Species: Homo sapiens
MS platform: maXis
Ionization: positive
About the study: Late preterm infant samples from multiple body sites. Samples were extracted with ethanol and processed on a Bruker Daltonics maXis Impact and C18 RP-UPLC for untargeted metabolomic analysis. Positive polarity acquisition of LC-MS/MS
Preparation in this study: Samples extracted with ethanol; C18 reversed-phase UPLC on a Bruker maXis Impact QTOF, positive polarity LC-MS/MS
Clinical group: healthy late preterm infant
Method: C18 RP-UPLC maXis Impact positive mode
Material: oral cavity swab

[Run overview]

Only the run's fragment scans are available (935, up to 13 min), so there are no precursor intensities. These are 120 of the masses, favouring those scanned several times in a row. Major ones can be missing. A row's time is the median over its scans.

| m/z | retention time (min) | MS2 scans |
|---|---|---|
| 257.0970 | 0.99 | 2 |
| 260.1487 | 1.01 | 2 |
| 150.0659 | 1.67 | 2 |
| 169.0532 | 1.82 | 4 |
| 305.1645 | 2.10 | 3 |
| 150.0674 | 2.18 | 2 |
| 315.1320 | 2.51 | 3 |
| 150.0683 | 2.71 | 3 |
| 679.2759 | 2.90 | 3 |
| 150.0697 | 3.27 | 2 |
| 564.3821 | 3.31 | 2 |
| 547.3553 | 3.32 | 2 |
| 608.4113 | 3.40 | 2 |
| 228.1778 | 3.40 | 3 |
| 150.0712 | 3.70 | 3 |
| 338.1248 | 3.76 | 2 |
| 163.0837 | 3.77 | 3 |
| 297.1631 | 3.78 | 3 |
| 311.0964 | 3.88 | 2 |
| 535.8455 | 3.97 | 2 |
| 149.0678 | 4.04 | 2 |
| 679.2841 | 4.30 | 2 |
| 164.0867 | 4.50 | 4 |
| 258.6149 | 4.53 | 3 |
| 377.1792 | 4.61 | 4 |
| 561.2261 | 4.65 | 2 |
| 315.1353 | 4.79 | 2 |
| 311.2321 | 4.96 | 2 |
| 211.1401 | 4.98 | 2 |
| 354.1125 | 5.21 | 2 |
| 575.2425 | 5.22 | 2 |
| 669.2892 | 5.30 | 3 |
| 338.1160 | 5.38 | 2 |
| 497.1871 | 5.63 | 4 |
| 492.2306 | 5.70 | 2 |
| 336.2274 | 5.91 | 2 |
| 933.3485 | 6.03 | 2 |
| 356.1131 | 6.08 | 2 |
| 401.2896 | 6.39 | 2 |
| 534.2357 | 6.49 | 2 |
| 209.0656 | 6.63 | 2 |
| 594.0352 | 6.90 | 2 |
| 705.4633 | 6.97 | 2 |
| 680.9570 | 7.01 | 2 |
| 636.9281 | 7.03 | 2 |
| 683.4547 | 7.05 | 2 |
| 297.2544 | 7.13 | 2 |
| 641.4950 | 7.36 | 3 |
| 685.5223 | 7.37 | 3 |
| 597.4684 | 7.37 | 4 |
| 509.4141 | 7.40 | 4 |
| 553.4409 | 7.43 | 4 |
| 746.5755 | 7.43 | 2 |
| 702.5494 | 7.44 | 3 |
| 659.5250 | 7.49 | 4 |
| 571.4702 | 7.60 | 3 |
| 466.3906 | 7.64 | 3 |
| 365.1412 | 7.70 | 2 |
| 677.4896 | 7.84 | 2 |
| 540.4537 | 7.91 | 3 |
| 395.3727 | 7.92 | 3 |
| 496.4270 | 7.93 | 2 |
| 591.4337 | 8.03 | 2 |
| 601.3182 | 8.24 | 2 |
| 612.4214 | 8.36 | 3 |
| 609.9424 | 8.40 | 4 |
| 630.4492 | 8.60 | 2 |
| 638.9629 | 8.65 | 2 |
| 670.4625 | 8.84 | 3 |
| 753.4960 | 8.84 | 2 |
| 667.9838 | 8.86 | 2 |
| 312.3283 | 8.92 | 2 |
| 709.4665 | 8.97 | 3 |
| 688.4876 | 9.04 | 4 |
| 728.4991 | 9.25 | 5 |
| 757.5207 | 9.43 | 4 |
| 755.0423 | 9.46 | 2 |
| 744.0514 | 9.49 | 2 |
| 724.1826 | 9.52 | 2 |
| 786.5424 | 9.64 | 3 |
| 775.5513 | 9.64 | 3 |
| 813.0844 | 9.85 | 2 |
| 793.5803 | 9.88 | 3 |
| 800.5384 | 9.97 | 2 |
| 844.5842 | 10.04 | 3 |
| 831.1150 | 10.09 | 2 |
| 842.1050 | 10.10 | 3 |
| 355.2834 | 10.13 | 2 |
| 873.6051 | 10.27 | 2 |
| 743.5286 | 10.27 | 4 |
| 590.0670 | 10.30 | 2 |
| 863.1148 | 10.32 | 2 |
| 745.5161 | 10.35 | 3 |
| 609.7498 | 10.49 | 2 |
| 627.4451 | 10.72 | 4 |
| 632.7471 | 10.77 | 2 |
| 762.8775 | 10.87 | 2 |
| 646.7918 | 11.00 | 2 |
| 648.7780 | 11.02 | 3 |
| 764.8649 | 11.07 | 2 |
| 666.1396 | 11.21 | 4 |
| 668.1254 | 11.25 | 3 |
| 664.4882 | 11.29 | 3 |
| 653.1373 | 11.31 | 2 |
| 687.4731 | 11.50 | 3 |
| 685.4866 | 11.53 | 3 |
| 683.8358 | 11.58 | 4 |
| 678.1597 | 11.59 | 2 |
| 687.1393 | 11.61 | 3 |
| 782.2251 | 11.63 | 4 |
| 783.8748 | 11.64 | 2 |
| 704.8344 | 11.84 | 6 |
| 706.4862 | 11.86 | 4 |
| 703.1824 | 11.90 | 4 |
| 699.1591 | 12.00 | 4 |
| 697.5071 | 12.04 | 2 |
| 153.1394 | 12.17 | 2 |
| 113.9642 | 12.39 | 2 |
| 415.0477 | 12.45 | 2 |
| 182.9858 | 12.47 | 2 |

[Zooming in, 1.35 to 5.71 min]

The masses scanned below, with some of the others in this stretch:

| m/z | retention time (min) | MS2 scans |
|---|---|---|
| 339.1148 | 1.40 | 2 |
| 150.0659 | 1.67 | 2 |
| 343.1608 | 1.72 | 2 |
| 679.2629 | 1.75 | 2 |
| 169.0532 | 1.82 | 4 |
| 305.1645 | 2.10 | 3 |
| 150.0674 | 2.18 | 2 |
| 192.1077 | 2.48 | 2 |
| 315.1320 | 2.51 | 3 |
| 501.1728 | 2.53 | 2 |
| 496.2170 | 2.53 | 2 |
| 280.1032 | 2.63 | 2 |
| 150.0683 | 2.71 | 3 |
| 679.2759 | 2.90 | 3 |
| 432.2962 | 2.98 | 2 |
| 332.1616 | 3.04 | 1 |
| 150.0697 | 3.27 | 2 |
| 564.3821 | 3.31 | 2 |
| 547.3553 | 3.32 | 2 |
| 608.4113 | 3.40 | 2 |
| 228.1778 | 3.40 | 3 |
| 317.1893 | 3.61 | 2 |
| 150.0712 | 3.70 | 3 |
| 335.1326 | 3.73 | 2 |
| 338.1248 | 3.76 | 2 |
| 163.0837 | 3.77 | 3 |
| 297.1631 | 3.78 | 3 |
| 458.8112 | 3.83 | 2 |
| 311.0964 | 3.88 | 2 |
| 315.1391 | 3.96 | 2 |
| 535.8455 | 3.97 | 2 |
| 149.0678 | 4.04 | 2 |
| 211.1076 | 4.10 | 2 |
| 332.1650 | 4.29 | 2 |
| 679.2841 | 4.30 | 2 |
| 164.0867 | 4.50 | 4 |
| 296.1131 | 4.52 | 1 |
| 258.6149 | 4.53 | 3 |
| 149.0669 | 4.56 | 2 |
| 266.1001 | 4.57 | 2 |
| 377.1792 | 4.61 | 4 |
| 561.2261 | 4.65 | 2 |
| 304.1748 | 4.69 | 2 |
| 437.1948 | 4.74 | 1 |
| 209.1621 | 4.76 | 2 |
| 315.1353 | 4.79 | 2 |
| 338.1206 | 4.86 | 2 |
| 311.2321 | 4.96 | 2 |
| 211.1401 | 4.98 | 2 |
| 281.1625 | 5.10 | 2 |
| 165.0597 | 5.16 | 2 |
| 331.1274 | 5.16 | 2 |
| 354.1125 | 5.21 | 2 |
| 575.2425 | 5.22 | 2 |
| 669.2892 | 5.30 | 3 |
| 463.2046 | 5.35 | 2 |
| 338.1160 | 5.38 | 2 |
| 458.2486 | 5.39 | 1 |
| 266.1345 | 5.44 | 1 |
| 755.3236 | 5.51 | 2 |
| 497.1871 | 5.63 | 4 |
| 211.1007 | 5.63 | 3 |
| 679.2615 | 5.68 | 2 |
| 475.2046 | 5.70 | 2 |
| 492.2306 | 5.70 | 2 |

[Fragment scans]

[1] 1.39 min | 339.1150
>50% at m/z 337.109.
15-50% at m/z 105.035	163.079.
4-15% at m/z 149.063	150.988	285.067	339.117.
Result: [M+Na]+ of C18H18O5; best candidate, uncertain: Diethylene glycol dibenzoate, O=C(OCCOCCOC(=O)c1ccccc1)c1ccccc1. The selected precursor is its M+2 isotope peak.

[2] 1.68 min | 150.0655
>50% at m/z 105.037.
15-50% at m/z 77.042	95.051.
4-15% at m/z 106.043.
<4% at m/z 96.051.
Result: Best ion formula, uncertain: C7H8N3O+. This scan alone may not settle the call. Much of the strong signal is not assigned to this ion.

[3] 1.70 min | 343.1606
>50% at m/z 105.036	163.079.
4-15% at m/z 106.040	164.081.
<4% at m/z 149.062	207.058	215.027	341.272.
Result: Formula candidates: C18H23N4OS+, score 0.14.

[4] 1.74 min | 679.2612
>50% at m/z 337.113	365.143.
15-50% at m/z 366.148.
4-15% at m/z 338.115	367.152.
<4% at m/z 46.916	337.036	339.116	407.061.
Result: Formula candidates: C33H43O15+, score 0.38.

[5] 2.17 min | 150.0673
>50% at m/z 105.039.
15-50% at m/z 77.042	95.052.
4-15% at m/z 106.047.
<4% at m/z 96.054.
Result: Likely formula C7H7N3O ([M+H]+, ion C7H8N3O+). Much of the strong signal is not assigned to this ion.

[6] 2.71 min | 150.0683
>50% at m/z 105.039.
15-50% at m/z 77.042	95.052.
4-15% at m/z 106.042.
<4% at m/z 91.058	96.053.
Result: Best ion formula, uncertain: C7H8N3O+. This scan alone may not settle the call. Much of the strong signal is not assigned to this ion.

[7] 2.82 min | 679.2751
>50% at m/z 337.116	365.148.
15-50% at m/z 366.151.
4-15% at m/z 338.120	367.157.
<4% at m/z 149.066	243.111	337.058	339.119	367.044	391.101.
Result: Formula candidates: C37H43O12+, score 0.19.

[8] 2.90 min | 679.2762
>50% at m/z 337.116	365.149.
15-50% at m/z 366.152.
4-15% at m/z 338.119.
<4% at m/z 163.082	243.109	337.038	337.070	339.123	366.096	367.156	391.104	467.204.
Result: Formula candidates: C37H43O12+, score 0.17.

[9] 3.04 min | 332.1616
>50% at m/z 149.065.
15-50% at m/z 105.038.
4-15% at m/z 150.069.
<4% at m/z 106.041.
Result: Best ion formula, uncertain: C16H27ClNO4+. This scan alone may not settle the call. Much of the strong signal is not assigned to this ion.

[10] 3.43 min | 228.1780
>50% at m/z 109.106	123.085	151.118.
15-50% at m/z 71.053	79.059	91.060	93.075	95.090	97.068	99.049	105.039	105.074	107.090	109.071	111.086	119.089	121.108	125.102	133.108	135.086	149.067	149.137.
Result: Not annotated.

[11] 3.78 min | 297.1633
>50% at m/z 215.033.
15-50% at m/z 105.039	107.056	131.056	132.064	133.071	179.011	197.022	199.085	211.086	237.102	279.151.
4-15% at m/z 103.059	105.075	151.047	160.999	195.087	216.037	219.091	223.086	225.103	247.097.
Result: Best ion formula, uncertain: C18H21N2O2+. This scan alone may not settle the call. Much of the strong signal is not assigned to this ion.

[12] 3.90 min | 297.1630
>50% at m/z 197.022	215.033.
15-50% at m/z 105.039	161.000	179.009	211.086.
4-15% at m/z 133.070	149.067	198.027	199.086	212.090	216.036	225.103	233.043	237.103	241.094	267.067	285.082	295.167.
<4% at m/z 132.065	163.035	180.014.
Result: Best ion formula, uncertain: C18H21N2O2+. This scan alone may not settle the call. Much of the strong signal is not assigned to this ion.

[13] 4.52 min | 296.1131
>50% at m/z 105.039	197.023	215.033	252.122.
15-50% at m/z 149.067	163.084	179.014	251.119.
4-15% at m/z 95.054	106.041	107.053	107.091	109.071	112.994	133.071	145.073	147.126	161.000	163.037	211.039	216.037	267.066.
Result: Mass differences fit CO2 to 252.122. Fragments with one fitting formula: 147.126 C5H15N4O+.

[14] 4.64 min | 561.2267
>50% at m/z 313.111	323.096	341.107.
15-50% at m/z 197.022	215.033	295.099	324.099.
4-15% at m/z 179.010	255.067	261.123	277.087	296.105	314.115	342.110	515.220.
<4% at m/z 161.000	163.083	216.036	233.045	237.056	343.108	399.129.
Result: Formula candidates: C28H37N2O8S+, score 0.17; C31H33N2O8+, score 0.10.

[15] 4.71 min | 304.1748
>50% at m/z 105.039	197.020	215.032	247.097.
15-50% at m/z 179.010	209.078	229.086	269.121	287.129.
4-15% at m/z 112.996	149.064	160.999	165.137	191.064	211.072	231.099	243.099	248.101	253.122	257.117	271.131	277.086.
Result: Best ion formula, uncertain: C14H26NO6+. This ion alone may not settle the call. Much of the strong signal is not assigned to this ion.

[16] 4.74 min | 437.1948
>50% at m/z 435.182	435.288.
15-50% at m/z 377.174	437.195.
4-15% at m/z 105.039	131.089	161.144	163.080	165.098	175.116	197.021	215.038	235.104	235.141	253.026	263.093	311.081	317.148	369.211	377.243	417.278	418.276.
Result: Best ion formula, uncertain: C24H30NaO6+.

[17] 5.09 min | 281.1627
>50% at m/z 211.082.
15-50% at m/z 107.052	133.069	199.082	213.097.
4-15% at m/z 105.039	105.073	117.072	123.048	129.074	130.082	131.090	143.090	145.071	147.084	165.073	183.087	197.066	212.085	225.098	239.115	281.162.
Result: Best ion formula, uncertain: C18H21N2O+. This scan alone may not settle the call. Much of the strong signal is not assigned to this ion.

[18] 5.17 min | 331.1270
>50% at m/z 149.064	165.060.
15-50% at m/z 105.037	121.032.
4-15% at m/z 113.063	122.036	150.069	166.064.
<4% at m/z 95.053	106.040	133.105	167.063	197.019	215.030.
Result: Formula candidates: C18H17F2N2O2+, score 0.81. Top candidate: [M+H]+ of C18H16F2N2O2.

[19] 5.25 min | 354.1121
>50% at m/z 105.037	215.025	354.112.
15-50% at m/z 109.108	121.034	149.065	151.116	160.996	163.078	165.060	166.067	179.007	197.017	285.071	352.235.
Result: Likely metal adduct ion. This scan alone may not settle the call.

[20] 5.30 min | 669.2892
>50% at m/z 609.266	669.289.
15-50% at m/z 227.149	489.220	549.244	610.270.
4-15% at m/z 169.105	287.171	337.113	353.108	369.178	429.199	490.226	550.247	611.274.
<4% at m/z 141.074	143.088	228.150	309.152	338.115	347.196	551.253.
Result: Mass differences fit C2H4O2 to 609.266, C6H12O6 to 489.220.

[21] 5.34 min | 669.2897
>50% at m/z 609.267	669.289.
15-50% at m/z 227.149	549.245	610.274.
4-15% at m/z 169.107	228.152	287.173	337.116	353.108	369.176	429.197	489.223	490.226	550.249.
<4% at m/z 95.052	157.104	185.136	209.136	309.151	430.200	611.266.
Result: Mass differences fit C2H4O2 to 609.267, C6H12O6 to 489.223.

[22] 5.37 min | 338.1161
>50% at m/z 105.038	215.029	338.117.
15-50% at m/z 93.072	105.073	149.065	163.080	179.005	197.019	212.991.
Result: Best ion formula, uncertain: C16H15F2N5Na+. This scan alone may not settle the call.
Candidates for C16H15F2N5 [M+Na]+, with the chance of each:
Nc1cnn2ccc(N3CCCC3c3cc(F)ccc3F)nc12 (0.31)
not listed (0.69)
Annotated peaks:
338.117: C16H15F2N5Na+ precursor
163.080: C5H9F2N4+
149.065: C4H7F2N4+
93.072: C7H9+

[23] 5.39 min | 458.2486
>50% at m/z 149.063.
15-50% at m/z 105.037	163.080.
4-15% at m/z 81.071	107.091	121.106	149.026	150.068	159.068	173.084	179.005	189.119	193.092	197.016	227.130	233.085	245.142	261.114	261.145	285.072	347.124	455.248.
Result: Formula candidates: C25H36N3O3S+, score 0.10.

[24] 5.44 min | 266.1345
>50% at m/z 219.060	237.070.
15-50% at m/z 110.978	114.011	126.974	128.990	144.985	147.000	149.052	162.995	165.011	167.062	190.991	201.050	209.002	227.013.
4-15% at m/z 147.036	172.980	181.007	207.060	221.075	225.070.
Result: Mass differences fit C2H7N to 221.075, C3H9N to 207.060.

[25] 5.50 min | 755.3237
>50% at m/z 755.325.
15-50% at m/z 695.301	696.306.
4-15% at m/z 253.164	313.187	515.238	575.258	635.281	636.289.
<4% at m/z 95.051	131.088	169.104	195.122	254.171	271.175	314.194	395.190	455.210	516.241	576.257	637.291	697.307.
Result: Mass differences fit C2H4O2 to 695.301, C6H12O6 to 575.258.

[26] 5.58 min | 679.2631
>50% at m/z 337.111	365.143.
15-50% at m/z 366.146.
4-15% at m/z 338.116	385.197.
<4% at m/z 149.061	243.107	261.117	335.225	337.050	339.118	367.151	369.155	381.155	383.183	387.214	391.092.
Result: Formula candidates: C33H43O15+, score 0.32.

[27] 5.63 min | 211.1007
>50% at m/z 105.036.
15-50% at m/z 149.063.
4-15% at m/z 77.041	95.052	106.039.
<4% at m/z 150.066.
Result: Formula candidates: C8H19O4S+, score 0.22.

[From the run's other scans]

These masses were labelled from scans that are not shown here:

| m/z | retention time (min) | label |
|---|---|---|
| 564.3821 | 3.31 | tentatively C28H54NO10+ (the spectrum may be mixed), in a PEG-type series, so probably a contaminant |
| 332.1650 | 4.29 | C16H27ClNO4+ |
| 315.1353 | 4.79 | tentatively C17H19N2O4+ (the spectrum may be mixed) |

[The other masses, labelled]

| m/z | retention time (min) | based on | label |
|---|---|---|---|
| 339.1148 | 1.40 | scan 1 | perhaps an isotope peak of C18H18NaO5+ |
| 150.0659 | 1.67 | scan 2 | tentatively C7H8N3O+ (the spectrum may be mixed) |
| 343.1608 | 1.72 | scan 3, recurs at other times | no label (perhaps background, or a peak's tail) |
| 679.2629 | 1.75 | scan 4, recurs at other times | no label (perhaps background, or a peak's tail) |
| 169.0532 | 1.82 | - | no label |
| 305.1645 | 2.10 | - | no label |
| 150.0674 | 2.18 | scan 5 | probably C7H7N3O [M+H]+ (the spectrum may be mixed) |
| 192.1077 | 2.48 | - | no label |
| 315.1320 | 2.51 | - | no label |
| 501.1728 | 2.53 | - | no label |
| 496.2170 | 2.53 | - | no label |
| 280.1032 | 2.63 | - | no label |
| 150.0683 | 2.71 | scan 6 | tentatively C7H8N3O+ (the spectrum may be mixed) |
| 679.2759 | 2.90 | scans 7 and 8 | no label |
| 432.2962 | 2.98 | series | likely an ethoxylated polymer, in a series with steps of C2H4O |
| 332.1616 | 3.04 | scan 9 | tentatively C16H27ClNO4+ (the spectrum may be mixed) |
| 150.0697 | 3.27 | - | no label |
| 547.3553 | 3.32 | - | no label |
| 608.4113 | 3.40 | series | likely an ethoxylated polymer, in a series with steps of C2H4O |
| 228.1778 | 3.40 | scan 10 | no label |
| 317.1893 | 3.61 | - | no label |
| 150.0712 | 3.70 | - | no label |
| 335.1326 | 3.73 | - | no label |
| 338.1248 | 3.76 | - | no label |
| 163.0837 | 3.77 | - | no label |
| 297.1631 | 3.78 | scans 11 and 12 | tentatively C18H21N2O2+ (the spectrum may be mixed) |
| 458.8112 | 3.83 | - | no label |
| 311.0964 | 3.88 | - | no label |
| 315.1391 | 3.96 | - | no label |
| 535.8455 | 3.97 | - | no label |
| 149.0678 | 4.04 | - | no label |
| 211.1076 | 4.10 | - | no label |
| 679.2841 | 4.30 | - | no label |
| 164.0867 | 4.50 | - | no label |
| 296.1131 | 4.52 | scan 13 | no label |
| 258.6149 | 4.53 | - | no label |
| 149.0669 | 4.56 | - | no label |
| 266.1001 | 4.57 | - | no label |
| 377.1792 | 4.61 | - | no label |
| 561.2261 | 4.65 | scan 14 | no label |
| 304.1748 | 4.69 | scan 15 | tentatively C14H26NO6+ (the spectrum may be mixed) |
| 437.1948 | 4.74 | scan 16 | tentatively C24H30NaO6+ |
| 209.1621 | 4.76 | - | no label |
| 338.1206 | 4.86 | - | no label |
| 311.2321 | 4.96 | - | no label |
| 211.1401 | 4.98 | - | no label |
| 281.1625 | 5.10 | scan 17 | tentatively C18H21N2O+ (the spectrum may be mixed) |
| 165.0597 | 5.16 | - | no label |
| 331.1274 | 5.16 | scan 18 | no label |
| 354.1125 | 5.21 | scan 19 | probably a metal adduct ion |
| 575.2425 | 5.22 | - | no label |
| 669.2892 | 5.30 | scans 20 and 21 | no label |
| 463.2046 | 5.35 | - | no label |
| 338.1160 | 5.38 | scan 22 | tentatively C16H15F2N5Na+ |
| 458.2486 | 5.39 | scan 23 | no label |
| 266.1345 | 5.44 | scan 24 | no label |
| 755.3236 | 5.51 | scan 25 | no label |
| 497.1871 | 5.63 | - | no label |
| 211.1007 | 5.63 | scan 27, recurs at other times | no label (perhaps background, or a peak's tail) |
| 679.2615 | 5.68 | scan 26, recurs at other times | no label (perhaps background, or a peak's tail) |
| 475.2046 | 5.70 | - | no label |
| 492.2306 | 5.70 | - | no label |